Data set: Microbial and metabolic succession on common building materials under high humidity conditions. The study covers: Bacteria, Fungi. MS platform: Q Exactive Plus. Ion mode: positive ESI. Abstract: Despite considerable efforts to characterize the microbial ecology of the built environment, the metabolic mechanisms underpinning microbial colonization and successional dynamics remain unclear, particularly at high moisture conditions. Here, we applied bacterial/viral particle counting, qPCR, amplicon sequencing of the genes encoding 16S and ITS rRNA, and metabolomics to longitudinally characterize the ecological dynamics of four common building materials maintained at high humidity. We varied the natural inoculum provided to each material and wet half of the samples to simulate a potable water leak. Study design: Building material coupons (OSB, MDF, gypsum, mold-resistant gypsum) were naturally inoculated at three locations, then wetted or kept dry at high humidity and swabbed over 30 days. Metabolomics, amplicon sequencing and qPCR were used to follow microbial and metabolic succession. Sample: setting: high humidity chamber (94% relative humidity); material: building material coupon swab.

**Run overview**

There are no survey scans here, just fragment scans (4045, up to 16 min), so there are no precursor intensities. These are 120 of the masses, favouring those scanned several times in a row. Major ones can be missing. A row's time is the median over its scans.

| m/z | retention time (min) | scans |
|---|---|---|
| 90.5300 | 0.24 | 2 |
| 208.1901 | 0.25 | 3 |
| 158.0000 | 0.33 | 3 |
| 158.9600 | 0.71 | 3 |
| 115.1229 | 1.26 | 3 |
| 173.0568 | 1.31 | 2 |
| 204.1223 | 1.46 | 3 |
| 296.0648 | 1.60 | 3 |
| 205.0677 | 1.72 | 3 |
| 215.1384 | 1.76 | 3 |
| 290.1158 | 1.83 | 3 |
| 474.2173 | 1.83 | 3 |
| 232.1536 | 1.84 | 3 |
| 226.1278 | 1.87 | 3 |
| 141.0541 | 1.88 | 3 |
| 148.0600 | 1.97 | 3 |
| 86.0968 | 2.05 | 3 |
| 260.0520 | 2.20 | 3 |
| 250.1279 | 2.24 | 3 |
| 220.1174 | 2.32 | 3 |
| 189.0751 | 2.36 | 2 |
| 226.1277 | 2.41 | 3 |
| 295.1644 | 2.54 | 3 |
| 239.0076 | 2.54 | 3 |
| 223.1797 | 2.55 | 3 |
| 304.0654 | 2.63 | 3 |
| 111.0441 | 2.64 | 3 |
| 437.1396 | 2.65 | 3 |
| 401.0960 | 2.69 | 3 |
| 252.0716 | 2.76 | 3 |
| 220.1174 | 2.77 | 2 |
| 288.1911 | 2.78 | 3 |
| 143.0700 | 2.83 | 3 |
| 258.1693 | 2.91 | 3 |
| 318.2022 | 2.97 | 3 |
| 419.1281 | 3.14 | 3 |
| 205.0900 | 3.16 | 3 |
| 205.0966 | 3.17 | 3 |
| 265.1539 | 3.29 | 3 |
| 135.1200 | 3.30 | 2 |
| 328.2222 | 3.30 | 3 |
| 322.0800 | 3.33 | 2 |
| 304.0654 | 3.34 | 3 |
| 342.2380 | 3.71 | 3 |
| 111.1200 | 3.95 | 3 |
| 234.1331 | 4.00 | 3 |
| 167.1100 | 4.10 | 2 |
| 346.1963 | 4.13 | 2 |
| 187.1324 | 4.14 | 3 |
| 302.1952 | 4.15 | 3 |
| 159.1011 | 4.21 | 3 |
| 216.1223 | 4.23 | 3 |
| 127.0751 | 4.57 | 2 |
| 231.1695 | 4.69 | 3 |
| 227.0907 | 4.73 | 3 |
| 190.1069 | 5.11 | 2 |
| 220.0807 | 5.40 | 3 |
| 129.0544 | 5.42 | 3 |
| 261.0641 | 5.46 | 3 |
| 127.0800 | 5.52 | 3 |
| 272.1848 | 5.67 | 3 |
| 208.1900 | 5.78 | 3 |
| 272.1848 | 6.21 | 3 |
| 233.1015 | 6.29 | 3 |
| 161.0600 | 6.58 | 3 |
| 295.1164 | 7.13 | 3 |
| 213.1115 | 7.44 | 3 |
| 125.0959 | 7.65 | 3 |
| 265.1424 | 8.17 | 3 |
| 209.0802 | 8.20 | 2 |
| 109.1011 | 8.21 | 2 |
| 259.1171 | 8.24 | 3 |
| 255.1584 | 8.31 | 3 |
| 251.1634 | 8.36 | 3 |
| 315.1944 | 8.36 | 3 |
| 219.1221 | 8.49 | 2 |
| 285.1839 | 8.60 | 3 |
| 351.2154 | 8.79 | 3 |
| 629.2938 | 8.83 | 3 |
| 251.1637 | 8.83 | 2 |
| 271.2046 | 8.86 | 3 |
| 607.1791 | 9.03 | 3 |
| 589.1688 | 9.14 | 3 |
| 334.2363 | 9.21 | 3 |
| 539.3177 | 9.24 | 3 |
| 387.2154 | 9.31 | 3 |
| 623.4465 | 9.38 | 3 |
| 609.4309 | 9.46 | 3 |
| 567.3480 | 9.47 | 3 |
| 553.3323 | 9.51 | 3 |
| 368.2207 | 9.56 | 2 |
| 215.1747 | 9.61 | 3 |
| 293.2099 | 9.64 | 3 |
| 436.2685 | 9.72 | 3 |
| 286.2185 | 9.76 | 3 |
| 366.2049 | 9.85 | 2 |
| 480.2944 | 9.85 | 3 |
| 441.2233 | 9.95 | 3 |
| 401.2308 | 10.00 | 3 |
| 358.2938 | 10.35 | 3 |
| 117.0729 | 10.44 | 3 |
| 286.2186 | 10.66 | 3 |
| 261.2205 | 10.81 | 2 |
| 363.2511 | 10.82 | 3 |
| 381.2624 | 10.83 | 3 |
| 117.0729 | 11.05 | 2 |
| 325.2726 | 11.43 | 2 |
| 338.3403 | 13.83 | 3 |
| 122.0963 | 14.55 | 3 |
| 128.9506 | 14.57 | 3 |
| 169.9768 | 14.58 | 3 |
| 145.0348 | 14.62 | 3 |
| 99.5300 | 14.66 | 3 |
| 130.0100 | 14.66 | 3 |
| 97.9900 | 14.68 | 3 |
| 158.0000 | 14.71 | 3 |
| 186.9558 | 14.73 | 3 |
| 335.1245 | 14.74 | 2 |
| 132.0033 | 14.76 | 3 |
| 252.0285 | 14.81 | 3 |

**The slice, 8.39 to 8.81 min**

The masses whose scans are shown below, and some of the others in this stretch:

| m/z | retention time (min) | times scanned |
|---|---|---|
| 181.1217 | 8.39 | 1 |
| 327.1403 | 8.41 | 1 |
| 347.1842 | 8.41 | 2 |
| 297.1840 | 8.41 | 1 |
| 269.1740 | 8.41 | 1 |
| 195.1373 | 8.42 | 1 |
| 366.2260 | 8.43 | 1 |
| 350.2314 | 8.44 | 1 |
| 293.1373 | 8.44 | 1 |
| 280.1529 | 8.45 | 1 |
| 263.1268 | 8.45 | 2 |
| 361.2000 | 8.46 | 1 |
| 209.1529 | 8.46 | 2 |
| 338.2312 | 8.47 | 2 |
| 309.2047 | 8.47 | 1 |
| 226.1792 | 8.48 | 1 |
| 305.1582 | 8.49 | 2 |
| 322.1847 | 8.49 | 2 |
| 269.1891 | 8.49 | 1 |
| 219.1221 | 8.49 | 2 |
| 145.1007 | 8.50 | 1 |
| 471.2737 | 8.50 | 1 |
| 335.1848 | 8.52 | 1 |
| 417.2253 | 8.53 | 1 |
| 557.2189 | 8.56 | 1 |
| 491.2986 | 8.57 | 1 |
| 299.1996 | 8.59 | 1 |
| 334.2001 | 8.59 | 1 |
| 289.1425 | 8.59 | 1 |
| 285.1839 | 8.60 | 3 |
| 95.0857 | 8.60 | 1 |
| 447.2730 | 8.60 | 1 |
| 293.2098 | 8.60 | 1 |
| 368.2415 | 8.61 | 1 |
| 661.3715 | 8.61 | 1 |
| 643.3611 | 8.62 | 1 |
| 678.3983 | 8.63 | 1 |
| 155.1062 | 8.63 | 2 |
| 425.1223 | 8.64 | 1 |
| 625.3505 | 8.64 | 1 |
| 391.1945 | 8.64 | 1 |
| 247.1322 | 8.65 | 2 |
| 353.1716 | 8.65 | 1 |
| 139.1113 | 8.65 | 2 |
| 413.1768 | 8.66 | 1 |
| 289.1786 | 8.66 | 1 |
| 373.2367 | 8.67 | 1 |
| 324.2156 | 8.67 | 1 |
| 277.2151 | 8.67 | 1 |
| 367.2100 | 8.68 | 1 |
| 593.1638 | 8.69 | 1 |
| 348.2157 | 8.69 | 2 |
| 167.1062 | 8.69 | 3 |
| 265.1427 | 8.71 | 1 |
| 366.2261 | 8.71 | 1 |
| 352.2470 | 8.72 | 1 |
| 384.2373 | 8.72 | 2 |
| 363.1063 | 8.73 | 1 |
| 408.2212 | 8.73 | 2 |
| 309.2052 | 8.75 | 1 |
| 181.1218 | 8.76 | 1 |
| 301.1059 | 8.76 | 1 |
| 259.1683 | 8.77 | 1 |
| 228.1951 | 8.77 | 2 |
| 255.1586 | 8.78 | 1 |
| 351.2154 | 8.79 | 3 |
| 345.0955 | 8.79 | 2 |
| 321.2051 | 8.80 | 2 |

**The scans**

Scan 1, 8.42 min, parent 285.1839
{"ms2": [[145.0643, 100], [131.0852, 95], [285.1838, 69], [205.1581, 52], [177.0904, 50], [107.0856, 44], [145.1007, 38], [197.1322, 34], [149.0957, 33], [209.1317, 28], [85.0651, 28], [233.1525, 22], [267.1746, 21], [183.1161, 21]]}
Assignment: Composition C19H25O2+; not identified further.
Peak formulas, by exact mass:
  85.0651 C5H9O+
  107.0856 C8H11+ (loss of C11H14O2)
  131.0852 C10H11+ (loss of C9H14O2)
  145.0643 C10H9O+ (loss of C9H16O)
  145.1007 C11H13+ (loss of C8H12O2)
  149.0957 C10H13O+ (loss of C9H12O)
  177.0904 C11H13O2+ (loss of C8H12)
  183.1161 C14H15+ (loss of C5H10O2)
  197.1322 C15H17+ (loss of C4H8O2)
  205.1581 C14H21O+ (loss of C5H4O)
  209.1317 C16H17+ (loss of C3H8O2)
  267.1746 C19H23O+ (loss of H2O)
  285.1838 precursor

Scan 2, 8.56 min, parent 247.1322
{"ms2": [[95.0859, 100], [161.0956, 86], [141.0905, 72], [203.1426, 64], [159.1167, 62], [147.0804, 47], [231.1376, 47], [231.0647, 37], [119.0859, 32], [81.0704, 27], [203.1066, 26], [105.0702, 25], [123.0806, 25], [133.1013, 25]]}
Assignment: C15H19O3+; most likely C15H18O3 as [M+H]+. No structure assigned.
Peak formulas, by exact mass:
  81.0704 C6H9+ (loss of C9H10O3)
  95.0859 C7H11+ (loss of C8H8O3)
  105.0702 C8H9+ (loss of C7H10O3)
  119.0859 C9H11+ (loss of C6H8O3)
  123.0806 C8H11O+ (loss of C7H8O2)
  133.1013 C10H13+ (loss of C5H6O3)
  141.0905 C8H13O2+ (loss of C7H6O)
  147.0804 C10H11O+ (loss of C5H8O2)
  159.1167 C12H15+ (loss of C3H4O3)
  161.0956 C11H13O+ (loss of C4H6O2)
  203.1066 C13H15O2+ (loss of C2H4O)
  203.1426 C14H19O+ (loss of CO2)

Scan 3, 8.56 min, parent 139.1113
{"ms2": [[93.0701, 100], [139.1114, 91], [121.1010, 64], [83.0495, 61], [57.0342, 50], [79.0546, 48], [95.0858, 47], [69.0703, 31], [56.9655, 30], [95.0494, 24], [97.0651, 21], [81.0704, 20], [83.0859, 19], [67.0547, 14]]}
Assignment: Composition C9H15O+; not identified further.
Peak formulas, by exact mass:
  57.0342 C3H5O+ (loss of C6H10)
  67.0547 C5H7+ (loss of C4H8O)
  69.0703 C5H9+ (loss of C4H6O)
  79.0546 C6H7+ (loss of C3H8O)
  81.0704 C6H9+ (loss of C3H6O)
  83.0495 C5H7O+ (loss of C4H8)
  83.0859 C6H11+ (loss of C3H4O)
  93.0701 C7H9+ (loss of C2H6O)
  95.0494 C6H7O+ (loss of C3H8)
  95.0858 C7H11+ (loss of C2H4O)
  97.0651 C6H9O+ (loss of C3H6)
  121.1010 C9H13+ (loss of H2O)
  139.1114 precursor

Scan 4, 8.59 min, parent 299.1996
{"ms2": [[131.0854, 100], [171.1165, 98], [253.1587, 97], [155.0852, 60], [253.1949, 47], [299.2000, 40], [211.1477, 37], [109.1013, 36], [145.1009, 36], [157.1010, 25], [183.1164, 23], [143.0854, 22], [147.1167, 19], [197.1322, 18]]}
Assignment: Composition C20H27O2+; not identified further.
Peak formulas, by exact mass:
  109.1013 C8H13+ (loss of C12H14O2)
  131.0854 C10H11+ (loss of C10H16O2)
  143.0854 C11H11+ (loss of C9H16O2)
  145.1009 C11H13+ (loss of C9H14O2)
  147.1167 C11H15+ (loss of C9H12O2)
  155.0852 C12H11+ (loss of C8H16O2)
  157.1010 C12H13+ (loss of C8H14O2)
  171.1165 C13H15+ (loss of C7H12O2)
  183.1164 C14H15+ (loss of C6H12O2)
  197.1322 C15H17+ (loss of C5H10O2)
  211.1477 C16H19+ (loss of C4H8O2)
  253.1587 C18H21O+ (loss of C2H6O)
  253.1949 C19H25+ (loss of CH2O2)
  299.2000 precursor

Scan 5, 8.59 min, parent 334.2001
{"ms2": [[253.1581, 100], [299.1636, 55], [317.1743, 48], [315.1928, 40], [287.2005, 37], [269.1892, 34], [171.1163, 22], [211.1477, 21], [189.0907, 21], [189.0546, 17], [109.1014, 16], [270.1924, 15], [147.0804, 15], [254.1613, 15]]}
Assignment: C19H28NO4+; most likely C19H24O4 as [M+NH4]+. No structure assigned.
Peak formulas, by exact mass:
  109.1014 C8H13+
  147.0804 C10H11O+ (loss of C9H17NO3)
  171.1163 C13H15+ (loss of C6H13NO4)
  189.0546 C11H9O3+ (loss of C8H19NO)
  189.0907 C12H13O2+ (loss of C7H15NO2)
  211.1477 C16H19+ (loss of C3H9NO4)
  253.1581 C18H21O+
  299.1636 C19H23O3+ (loss of H2O + NH3)
  317.1743 C19H25O4+ (loss of NH3)
Ranked candidates for C19H24O4 [M+NH4]+:
  CC(=O)c1ccc2c(c1)C(O)CC1C(C)(C(=O)O)CCCC21C (0.35)
  not listed (0.65)

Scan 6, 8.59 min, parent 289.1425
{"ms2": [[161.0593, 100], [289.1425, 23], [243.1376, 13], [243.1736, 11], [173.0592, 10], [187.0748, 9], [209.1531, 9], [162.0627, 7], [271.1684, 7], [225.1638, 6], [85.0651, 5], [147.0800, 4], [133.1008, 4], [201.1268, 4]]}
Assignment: C17H21O4+; most likely C17H20O4 as [M+H]+. No structure assigned.
Peak formulas, by exact mass:
  85.0651 C5H9O+
  133.1008 C10H13+ (loss of C7H8O4)
  147.0800 C10H11O+ (loss of C7H10O3)
  161.0593 C10H9O2+ (loss of C7H12O2)
  173.0592 C11H9O2+ (loss of C6H12O2)
  187.0748 C12H11O2+ (loss of C5H10O2)
  201.1268 C14H17O+ (loss of C3H4O3)
  243.1376 C16H19O2+ (loss of CH2O2)
  289.1425 precursor
Ranked candidates for C17H20O4 [M+H]+:
  CC1(C(=O)O)CCCC2(C)c3ccc(O)cc3C(=O)CC12 (0.44)
  not listed (0.56)

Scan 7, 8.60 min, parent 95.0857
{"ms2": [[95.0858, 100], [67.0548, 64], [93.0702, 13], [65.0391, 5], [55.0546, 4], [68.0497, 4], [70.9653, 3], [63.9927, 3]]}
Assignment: Composition C7H11+; not identified further.
Peak formulas, by exact mass:
  55.0546 C4H7+ (loss of C3H4)
  65.0391 C5H5+ (loss of C2H6)
  67.0548 C5H7+ (loss of C2H4)
  95.0858 precursor

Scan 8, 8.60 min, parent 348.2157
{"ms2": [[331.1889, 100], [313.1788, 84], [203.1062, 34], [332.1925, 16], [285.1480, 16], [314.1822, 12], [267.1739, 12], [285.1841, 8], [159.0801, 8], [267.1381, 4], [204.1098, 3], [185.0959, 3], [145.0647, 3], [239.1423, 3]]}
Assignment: C20H30NO4+; most likely C20H26O4 as [M+NH4]+. No structure assigned.
Peak formulas, by exact mass:
  159.0801 C11H11O+ (loss of C9H19NO3)
  203.1062 C13H15O2+ (loss of C7H15NO2)
  267.1381 C18H19O2+
  267.1739 C19H23O+
  285.1480 C18H21O3+
  285.1841 C19H25O2+ (loss of CH5NO2)
  313.1788 C20H25O3+ (loss of H2O + NH3)
  331.1889 C20H27O4+ (loss of NH3)
Ranked candidates for C20H26O4 [M+NH4]+:
  15-Hydroxy-7-oxodehydroabietic acid, CC(C)(O)c1ccc2c(c1)C(=O)CC1C(C)(C(=O)O)CCCC21C (0.17)
  not listed (0.83)

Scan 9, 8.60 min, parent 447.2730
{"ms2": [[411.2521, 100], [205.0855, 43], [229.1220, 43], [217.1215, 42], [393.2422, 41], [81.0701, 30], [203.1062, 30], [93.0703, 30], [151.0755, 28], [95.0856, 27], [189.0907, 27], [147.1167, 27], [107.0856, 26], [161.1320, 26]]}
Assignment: Composition C26H39O6+; not identified further.
Peak formulas, by exact mass:
  81.0701 C6H9+
  93.0703 C7H9+
  95.0856 C7H11+
  107.0856 C8H11+
  147.1167 C11H15+
  151.0755 C9H11O2+
  161.1320 C12H17+
  189.0907 C12H13O2+
  203.1062 C13H15O2+
  205.0855 C12H13O3+
  217.1215 C14H17O2+
  229.1220 C15H17O2+
  393.2422 C26H33O3+ (loss of 3 H2O)
  411.2521 C26H35O4+ (loss of 2 H2O)

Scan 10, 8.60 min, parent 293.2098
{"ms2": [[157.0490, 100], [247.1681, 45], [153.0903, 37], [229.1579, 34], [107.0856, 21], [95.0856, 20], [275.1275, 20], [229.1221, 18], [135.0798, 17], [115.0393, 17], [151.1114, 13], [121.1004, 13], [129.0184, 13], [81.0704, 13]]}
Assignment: Tentative composition C18H29O3+. This scan alone may not settle the call.
Peak formulas, by exact mass:
  81.0704 C6H9+
  95.0856 C7H11+ (loss of C11H18O3)
  107.0856 C8H11+ (loss of C10H18O3)
  115.0393 C5H7O3+ (loss of C13H22)
  121.1004 C9H13+ (loss of C9H16O3)
  135.0798 C9H11O+ (loss of C9H18O2)
  151.1114 C10H15O+ (loss of C8H14O2)
  153.0903 C9H13O2+ (loss of C9H16O)
  229.1579 C16H21O+
  247.1681 C16H23O2+ (loss of C2H6O)

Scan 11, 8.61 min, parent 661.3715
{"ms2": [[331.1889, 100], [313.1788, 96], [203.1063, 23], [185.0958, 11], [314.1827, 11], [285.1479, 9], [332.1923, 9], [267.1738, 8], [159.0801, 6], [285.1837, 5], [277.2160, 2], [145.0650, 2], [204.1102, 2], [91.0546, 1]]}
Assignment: Appears at about the same time as scan 8, and the two masses fit one molecule, C20H26O4, as [M+NH4]+ there and [2M+H]+ here. The ion is then C40H53O8+.
Peak formulas, by exact mass:
  159.0801 C11H11O+
  185.0958 C13H13O+
  203.1063 C13H15O2+
  267.1738 C19H23O+
  285.1479 C18H21O3+
  285.1837 C19H25O2+
  313.1788 C20H25O3+
  331.1889 C20H27O4+

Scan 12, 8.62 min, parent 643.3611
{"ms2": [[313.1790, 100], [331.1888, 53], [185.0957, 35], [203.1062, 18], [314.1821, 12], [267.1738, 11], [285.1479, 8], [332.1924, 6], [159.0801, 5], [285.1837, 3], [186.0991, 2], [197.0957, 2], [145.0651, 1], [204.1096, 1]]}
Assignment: Composition C40H51O7+; not identified further. This ion alone may not settle the call.
Peak formulas, by exact mass:
  159.0801 C11H11O+
  185.0957 C13H13O+
  203.1062 C13H15O2+
  267.1738 C19H23O+
  285.1479 C18H21O3+
  313.1790 C20H25O3+

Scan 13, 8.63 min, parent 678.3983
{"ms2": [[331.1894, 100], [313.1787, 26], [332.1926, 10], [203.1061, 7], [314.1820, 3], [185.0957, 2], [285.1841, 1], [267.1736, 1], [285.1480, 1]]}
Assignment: Elutes with scan 8, and the two masses fit one molecule, C20H26O4, as [M+NH4]+ there and [2M+NH4]+ here. Likely 15-Hydroxy-7-oxodehydroabietic acid, CC(C)(O)c1ccc2c(c1)C(=O)CC1C(C)(C(=O)O)CCCC21C or a close isomer (C20H26O4, [2M+NH4]+). This ion alone may not settle the call.
Peak formulas, by exact mass:
  203.1061 C13H15O2+
  313.1787 C20H25O3+
  331.1894 C20H27O4+

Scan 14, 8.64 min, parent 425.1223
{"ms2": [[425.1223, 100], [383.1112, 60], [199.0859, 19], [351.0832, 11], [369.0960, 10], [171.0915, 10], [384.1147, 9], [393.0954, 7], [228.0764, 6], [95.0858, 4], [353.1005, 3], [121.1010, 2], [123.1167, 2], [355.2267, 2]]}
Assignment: C23H21O8+; most likely C23H20O8 as [M+H]+. No structure assigned. Class: Coumarins and derivatives.
Peak formulas, by exact mass:
  95.0858 C7H11+
  353.1005 C20H17O6+ (loss of C3H4O2)
  369.0960 C20H17O7+ (loss of C3H4O)
  383.1112 C21H19O7+ (loss of C2H2O)
  393.0954 C22H17O7+ (loss of CH4O)
  425.1223 precursor
Ranked candidates for C23H20O8 [M+H]+:
  demethylkotanin, COc1cc(C)c2c(OC)cc(=O)oc2c1-c1c(O)cc(C)c2c(OC)cc(=O)oc12 (0.12)
  Isokotanin B, COc1cc2oc(=O)cc(OC)c2c(C)c1-c1c(O)cc2oc(=O)cc(OC)c2c1C (0.03)
  not listed (0.85)

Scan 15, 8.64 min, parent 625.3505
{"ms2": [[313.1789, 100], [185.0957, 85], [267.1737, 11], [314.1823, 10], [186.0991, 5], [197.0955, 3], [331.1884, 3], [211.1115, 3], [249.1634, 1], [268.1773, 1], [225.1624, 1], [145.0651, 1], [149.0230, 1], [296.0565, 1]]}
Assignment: Composition C40H49O6+; not identified further.
Peak formulas, by exact mass:
  185.0957 C13H13O+
  267.1737 C19H23O+
  313.1789 C20H25O3+

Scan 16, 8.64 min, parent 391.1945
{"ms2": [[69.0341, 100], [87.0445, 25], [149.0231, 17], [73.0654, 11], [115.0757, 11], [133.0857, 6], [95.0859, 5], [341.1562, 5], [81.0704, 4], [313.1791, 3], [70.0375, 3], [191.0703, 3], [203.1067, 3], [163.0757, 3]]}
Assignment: C18H31O9+; most likely C18H30O9 as [M+H]+. No structure assigned. This ion alone may not settle the call.
Peak formulas, by exact mass:
  69.0341 C4H5O+
  73.0654 C4H9O+
  81.0704 C6H9+
  87.0445 C4H7O2+
  95.0859 C7H11+
  115.0757 C6H11O2+
  133.0857 C6H13O3+
  149.0231 C8H5O3+

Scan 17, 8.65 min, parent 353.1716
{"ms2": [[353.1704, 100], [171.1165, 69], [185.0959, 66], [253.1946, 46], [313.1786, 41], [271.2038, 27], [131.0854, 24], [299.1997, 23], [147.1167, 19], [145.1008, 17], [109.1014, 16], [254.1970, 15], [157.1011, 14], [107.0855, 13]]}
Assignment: Elutes with scan 8, and together they fit one molecule, C20H26O4, as [M+NH4]+ there and [M+Na]+ here. So this ion is probably C20H26NaO4+.
Peak formulas, by exact mass:
  107.0855 C8H11+
  109.1014 C8H13+
  131.0854 C10H11+
  145.1008 C11H13+
  147.1167 C11H15+
  157.1011 C12H13+ (loss of C8H13NaO4)
  171.1165 C13H15+ (loss of C7H11NaO4)
  185.0959 C13H13O+ (loss of C7H13NaO3)
  353.1704 precursor

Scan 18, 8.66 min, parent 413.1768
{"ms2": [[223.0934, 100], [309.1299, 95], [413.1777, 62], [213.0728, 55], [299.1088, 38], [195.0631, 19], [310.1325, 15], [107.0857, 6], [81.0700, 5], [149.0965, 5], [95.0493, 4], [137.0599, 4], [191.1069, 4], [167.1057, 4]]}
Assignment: Appears at about the same time as scan 16, and together they fit one molecule, C18H30O9, as [M+H]+ there and [M+Na]+ here. So this ion is probably C18H30NaO9+.
Peak formulas, by exact mass:
  81.0700 C6H9+
  95.0493 C6H7O+
  107.0857 C8H11+
  137.0599 C8H9O2+
  149.0965 C10H13O+
  191.1069 C12H15O2+
  195.0631 C8H12NaO4+
  213.0728 C8H14NaO5+
  223.0934 C10H16NaO4+ (loss of C8H14O5)
  299.1088 C12H20NaO7+ (loss of C6H10O2)
  309.1299 C14H22NaO6+ (loss of C4H8O3)
  413.1777 precursor
Ranked candidates for C18H30O9 [M+Na]+:
  CCOC(=O)CC(C)OC(=O)CC(C)OC(=O)CC(C)OC(=O)CC(C)O (in silico) (0.16)
  not listed (0.84)

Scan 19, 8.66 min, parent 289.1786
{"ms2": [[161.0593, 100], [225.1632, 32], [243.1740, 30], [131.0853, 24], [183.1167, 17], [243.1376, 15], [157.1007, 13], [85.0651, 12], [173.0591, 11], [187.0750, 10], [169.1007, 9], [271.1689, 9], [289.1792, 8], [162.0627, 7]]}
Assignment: Composition C18H25O3+; not identified further.
Peak formulas, by exact mass:
  85.0651 C5H9O+
  131.0853 C10H11+ (loss of C8H14O3)
  157.1007 C12H13+ (loss of C6H12O3)
  161.0593 C10H9O2+ (loss of C8H16O)
  169.1007 C13H13+ (loss of C5H12O3)
  173.0591 C11H9O2+ (loss of C7H16O)
  183.1167 C14H15+ (loss of C4H10O3)
  187.0750 C12H11O2+ (loss of C6H14O)
  225.1632 C17H21+ (loss of CH2O2 + H2O)
  243.1376 C16H19O2+ (loss of C2H6O)
  243.1740 C17H23O+ (loss of CH2O2)
  271.1689 C18H23O2+ (loss of H2O)
  289.1792 precursor

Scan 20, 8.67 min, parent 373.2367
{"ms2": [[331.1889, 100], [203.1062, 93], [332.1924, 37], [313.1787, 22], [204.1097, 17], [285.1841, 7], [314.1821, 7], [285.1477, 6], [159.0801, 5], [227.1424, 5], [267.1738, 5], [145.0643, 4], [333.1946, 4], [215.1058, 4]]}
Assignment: Tentative composition C23H33O4+.
Peak formulas, by exact mass:
  145.0643 C10H9O+
  159.0801 C11H11O+
  203.1062 C13H15O2+ (loss of C10H18O2)
  227.1424 C16H19O+ (loss of C7H14O3)
  267.1738 C19H23O+ (loss of C4H10O3)
  285.1477 C18H21O3+ (loss of C5H12O)
  285.1841 C19H25O2+ (loss of C4H8O2)
  313.1787 C20H25O3+ (loss of C3H8O)
  331.1889 C20H27O4+ (loss of C3H6)

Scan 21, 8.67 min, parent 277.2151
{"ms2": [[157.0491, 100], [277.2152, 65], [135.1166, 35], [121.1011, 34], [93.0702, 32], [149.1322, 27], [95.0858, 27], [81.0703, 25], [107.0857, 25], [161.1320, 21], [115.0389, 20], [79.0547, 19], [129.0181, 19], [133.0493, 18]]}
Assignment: Tentative composition C18H29O2+.
Peak formulas, by exact mass:
  79.0547 C6H7+ (loss of C12H22O2)
  81.0703 C6H9+ (loss of C12H20O2)
  93.0702 C7H9+ (loss of C11H20O2)
  95.0858 C7H11+ (loss of C11H18O2)
  107.0857 C8H11+ (loss of C10H18O2)
  121.1011 C9H13+ (loss of C9H16O2)
  135.1166 C10H15+ (loss of C8H14O2)
  149.1322 C11H17+ (loss of C7H12O2)
  161.1320 C12H17+ (loss of C6H12O2)
  277.2152 precursor

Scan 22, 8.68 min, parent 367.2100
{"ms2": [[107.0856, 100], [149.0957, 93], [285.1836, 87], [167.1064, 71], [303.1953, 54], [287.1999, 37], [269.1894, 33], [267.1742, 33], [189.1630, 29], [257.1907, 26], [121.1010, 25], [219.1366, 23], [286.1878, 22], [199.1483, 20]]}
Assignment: Composition C20H31O6+; not identified further.
Peak formulas, by exact mass:
  107.0856 C8H11+
  121.1010 C9H13+
  149.0957 C10H13O+
  167.1064 C10H15O2+
  189.1630 C14H21+ (loss of C6H10O6)
  199.1483 C15H19+ (loss of C5H12O6)
  257.1907 C18H25O+ (loss of C2H6O5)
  267.1742 C19H23O+
  269.1894 C19H25O+
  285.1836 C19H25O2+
  287.1999 C19H27O2+ (loss of CH4O4)
  303.1953 C19H27O3+ (loss of CH2O2 + H2O)

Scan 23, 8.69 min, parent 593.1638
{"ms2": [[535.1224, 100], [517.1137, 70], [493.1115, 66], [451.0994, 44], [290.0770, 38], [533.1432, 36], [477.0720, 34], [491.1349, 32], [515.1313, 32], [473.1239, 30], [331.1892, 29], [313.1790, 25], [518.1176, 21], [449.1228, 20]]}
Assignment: C31H29O12+; most likely C31H28O12 as [M+H]+. No structure assigned. Class: Naphthopyrans.
Peak formulas, by exact mass:
  449.1228 C25H21O8+ (loss of C6H8O4)
  473.1239 C27H21O8+ (loss of C4H8O4)
  491.1349 C27H23O9+ (loss of C4H6O3)
  493.1115 C26H21O10+ (loss of C5H8O2)
  515.1313 C29H23O9+ (loss of C2H6O3)
  517.1137 C28H21O10+ (loss of C3H8O2)
  533.1432 C29H25O10+ (loss of C2H4O2)
  535.1224 C28H23O11+ (loss of C3H6O)
Ranked candidates for C31H28O12 [M+H]+:
  aurasperone C, COc1cc(OC)c2c(O)c3c(c(-c4c(O)cc5cc6c(c(O)c5c4OC)C(=O)CC(C)(O)O6)c2c1)OC(C)(O)CC3=O (0.43)
  not listed (0.57)

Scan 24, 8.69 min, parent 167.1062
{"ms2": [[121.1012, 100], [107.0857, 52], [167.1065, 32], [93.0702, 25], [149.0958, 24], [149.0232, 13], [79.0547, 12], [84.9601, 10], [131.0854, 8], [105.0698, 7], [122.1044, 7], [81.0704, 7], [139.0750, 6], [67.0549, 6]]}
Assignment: Composition C10H15O2+; not identified further.
Peak formulas, by exact mass:
  67.0549 C5H7+ (loss of C5H8O2)
  79.0547 C6H7+ (loss of C4H8O2)
  81.0704 C6H9+ (loss of C4H6O2)
  93.0702 C7H9+ (loss of C3H6O2)
  105.0698 C8H9+ (loss of C2H6O2)
  107.0857 C8H11+ (loss of C2H4O2)
  121.1012 C9H13+ (loss of CH2O2)
  131.0854 C10H11+ (loss of 2 H2O)
  139.0750 C8H11O2+ (loss of C2H4)
  149.0958 C10H13O+ (loss of H2O)
  167.1065 precursor

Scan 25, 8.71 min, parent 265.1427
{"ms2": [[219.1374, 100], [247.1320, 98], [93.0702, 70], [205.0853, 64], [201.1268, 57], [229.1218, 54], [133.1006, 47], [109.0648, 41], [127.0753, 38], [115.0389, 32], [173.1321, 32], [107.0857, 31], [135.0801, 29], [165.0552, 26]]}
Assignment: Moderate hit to 3-methylidene-4-[(E)-3-methyl-4-(4-methyl-5-oxooxolan-2-yl)but-2-enyl]oxolan-2-one, C1(CC(C)=CCC2COC(=O)C2=C)CC(C)C(=O)O1; C15H20O4 as [M+H]+. The formula is firmer than the structure.
Peak formulas, by exact mass:
  93.0702 C7H9+ (loss of C8H12O4)
  107.0857 C8H11+ (loss of C7H10O4)
  109.0648 C7H9O+ (loss of C8H12O3)
  133.1006 C10H13+ (loss of C5H8O4)
  135.0801 C9H11O+ (loss of C6H10O3)
  173.1321 C13H17+ (loss of C2H4O4)
  201.1268 C14H17O+ (loss of CH2O2 + H2O)
  219.1374 C14H19O2+ (loss of CH2O2)
  229.1218 C15H17O2+ (loss of 2 H2O)
  247.1320 C15H19O3+ (loss of H2O)

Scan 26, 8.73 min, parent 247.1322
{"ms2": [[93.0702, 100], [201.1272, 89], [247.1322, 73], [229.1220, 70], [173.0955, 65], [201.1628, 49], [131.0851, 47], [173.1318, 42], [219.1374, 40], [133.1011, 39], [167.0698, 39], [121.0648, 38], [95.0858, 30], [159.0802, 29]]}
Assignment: Elutes with scan 25, and together they fit one molecule, C15H20O4, as [M+H]+ there and [M+H-H2O]+ here. That would make the ion C15H19O3+.
Peak formulas, by exact mass:
  93.0702 C7H9+ (loss of C8H10O3)
  95.0858 C7H11+ (loss of C8H8O3)
  121.0648 C8H9O+ (loss of C7H10O2)
  131.0851 C10H11+ (loss of C5H8O3)
  133.1011 C10H13+ (loss of C5H6O3)
  159.0802 C11H11O+ (loss of C4H8O2)
  167.0698 C9H11O3+ (loss of C6H8)
  173.0955 C12H13O+ (loss of C3H6O2)
  173.1318 C13H17+ (loss of C2H2O3)
  201.1272 C14H17O+ (loss of CH2O2)
  219.1374 C14H19O2+ (loss of CO)
  229.1220 C15H17O2+ (loss of H2O)
  247.1322 precursor

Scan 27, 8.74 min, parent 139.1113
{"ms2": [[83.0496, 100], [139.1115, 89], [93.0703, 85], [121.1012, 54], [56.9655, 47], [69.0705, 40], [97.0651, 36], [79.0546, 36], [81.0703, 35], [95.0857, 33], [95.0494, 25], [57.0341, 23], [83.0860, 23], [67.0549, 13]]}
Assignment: Composition C9H15O+; not identified further.
Peak formulas, by exact mass:
  57.0341 C3H5O+ (loss of C6H10)
  67.0549 C5H7+ (loss of C4H8O)
  69.0705 C5H9+ (loss of C4H6O)
  79.0546 C6H7+ (loss of C3H8O)
  81.0703 C6H9+ (loss of C3H6O)
  83.0496 C5H7O+ (loss of C4H8)
  83.0860 C6H11+ (loss of C3H4O)
  93.0703 C7H9+ (loss of C2H6O)
  95.0494 C6H7O+ (loss of C3H8)
  95.0857 C7H11+ (loss of C2H4O)
  97.0651 C6H9O+ (loss of C3H6)
  121.1012 C9H13+ (loss of H2O)
  139.1115 precursor

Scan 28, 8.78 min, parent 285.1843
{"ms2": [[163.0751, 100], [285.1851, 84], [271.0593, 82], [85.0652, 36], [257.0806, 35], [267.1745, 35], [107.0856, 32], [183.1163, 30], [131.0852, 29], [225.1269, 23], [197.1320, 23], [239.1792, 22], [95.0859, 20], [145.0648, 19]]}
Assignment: Composition C19H25O2+; not identified further.
Peak formulas, by exact mass:
  85.0652 C5H9O+
  95.0859 C7H11+ (loss of C12H14O2)
  107.0856 C8H11+ (loss of C11H14O2)
  131.0852 C10H11+ (loss of C9H14O2)
  145.0648 C10H9O+ (loss of C9H16O)
  163.0751 C10H11O2+ (loss of C9H14)
  183.1163 C14H15+ (loss of C5H10O2)
  197.1320 C15H17+ (loss of C4H8O2)
  225.1269 C16H17O+ (loss of C3H8O)
  239.1792 C18H23+ (loss of CH2O2)
  267.1745 C19H23O+ (loss of H2O)
  285.1851 precursor

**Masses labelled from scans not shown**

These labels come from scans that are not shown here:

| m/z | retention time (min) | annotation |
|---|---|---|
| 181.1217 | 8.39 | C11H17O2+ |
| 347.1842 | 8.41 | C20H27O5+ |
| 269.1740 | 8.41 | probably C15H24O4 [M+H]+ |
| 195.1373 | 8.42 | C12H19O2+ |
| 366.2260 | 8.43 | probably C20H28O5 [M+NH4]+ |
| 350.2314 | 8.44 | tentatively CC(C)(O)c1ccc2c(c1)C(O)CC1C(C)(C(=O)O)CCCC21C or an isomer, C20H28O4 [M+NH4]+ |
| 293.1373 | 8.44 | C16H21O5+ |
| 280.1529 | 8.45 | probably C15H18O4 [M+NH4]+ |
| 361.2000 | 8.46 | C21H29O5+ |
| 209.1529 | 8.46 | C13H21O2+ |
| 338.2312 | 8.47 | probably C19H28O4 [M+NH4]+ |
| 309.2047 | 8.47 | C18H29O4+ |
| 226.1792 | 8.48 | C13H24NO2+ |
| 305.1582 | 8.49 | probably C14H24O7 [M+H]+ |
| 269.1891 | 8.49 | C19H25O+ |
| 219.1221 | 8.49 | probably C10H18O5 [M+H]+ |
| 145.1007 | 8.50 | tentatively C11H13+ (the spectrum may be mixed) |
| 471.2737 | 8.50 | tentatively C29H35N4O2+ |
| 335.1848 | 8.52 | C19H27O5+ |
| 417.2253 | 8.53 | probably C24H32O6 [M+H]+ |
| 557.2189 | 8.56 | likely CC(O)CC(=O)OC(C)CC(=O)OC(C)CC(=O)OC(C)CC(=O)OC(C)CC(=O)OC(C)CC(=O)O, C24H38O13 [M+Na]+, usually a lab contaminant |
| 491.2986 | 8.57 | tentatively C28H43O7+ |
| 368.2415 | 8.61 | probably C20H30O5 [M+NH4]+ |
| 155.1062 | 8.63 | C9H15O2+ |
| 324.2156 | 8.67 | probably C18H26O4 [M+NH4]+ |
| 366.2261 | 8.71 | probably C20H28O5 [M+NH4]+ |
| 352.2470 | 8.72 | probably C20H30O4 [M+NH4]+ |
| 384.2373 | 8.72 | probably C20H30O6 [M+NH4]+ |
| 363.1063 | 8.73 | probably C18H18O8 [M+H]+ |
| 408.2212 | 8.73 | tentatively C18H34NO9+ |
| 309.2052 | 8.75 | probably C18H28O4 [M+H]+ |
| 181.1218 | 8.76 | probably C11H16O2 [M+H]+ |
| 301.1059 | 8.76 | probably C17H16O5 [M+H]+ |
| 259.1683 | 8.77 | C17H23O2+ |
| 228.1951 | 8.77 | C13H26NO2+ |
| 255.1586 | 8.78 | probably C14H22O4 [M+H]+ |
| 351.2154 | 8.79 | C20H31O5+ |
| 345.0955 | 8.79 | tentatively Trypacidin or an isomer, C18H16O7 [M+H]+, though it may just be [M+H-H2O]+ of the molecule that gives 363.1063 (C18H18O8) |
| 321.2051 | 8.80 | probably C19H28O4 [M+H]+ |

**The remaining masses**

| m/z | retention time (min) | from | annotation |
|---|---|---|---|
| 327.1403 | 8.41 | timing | probably [M+Na]+ of the molecule that gives 305.1582 (C14H24O7) |
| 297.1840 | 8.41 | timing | probably [M+H-2H2O]+ of the molecule that gives 350.2314 (C20H28O4) |
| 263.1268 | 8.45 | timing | probably [M+H]+ of the molecule that gives 280.1529 (C15H18O4) |
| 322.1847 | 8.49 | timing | probably [M+NH4]+ of the molecule that gives 305.1582 (C14H24O7) |
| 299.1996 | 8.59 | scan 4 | C20H27O2+ |
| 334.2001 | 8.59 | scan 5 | probably C19H24O4 [M+NH4]+ |
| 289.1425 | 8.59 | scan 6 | probably C17H20O4 [M+H]+ |
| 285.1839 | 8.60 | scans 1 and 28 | C19H25O2+ |
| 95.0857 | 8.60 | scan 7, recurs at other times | C7H11+ (perhaps background, or a peak's tail) |
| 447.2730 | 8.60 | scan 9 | C26H39O6+ |
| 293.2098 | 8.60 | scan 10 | tentatively C18H29O3+ |
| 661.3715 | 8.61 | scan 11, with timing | probably [2M+H]+ of the molecule that gives 678.3983 (likely 15-Hydroxy-7-oxodehydroabietic acid or an isomer) |
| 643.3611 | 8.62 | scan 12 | probably C40H51O7+ |
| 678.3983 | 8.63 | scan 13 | likely 15-Hydroxy-7-oxodehydroabietic acid or an isomer, C20H26O4 [2M+NH4]+ |
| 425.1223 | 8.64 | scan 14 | probably C23H20O8 [M+H]+ |
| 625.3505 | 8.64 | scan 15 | C40H49O6+ |
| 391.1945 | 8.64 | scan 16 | probably C18H30O9 [M+H]+ |
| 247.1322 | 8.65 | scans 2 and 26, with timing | probably [M+H-H2O]+ of the molecule that gives 265.1427 (C15H20O4) |
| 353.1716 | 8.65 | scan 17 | tentatively C20H26NaO4+ |
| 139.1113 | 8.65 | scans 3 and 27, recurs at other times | C9H15O+ (perhaps background, or a peak's tail) |
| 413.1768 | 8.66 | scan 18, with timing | probably [M+Na]+ of the molecule that gives 391.1945 (C18H30O9) |
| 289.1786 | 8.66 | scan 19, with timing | probably [M+H-H2O]+ of the molecule that gives 324.2156 (C18H26O4) |
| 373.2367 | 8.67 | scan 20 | tentatively C23H33O4+ |
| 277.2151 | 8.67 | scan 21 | tentatively C18H29O2+ |
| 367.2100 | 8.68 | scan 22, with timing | probably [M+H]+ of the molecule that gives 384.2373 (C20H30O6) |
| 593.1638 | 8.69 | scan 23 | probably C31H28O12 [M+H]+ |
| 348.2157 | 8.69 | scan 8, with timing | probably [M+NH4]+ of the molecule that gives 678.3983 (likely 15-Hydroxy-7-oxodehydroabietic acid or an isomer) |
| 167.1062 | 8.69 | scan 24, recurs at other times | C10H15O2+ (perhaps background, or a peak's tail) |
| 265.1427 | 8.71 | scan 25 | tentatively 3-methylidene-4-[(E)-3-methyl-4-(4-methyl-5-oxooxolan-2-yl)but-2-enyl]oxolan-2-one or an isomer, C15H20O4 [M+H]+ |

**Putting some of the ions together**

- At 8.44 min, 2 masses probably come from one molecule, tentatively CC(C)(O)c1ccc2c(c1)C(O)CC1C(C)(C(=O)O)CCCC21C or an isomer (C20H28O4): 350.2314 [M+NH4]+ and 297.1840 [M+H-2H2O]+.
- At 8.45 min, 2 masses probably come from one molecule, C15H18O4: 280.1529 [M+NH4]+ and 263.1268 [M+H]+.
- At 8.49 min, 3 masses probably come from one molecule, C14H24O7: 305.1582 [M+H]+, 327.1403 [M+Na]+ and 322.1847 [M+NH4]+.
- At 8.63 min, 3 masses probably come from one molecule, likely 15-Hydroxy-7-oxodehydroabietic acid or an isomer (C20H26O4): 678.3983 [2M+NH4]+, 348.2157 [M+NH4]+ and 661.3715 [2M+H]+.
- At 8.64 min, 2 masses probably come from one molecule, C18H30O9: 391.1945 [M+H]+ and 413.1768 [M+Na]+.
- At 8.67 min, 2 masses probably come from one molecule, C18H26O4: 324.2156 [M+NH4]+ and 289.1786 [M+H-H2O]+.
- At 8.71 min, 2 masses probably come from one molecule, tentatively 3-methylidene-4-[(E)-3-methyl-4-(4-methyl-5-oxooxolan-2-yl)but-2-enyl]oxolan-2-one or an isomer (C15H20O4): 265.1427 [M+H]+ and 247.1322 [M+H-H2O]+.
- At 8.72 min, 2 masses probably come from one molecule, C20H30O6: 384.2373 [M+NH4]+ and 367.2100 [M+H]+.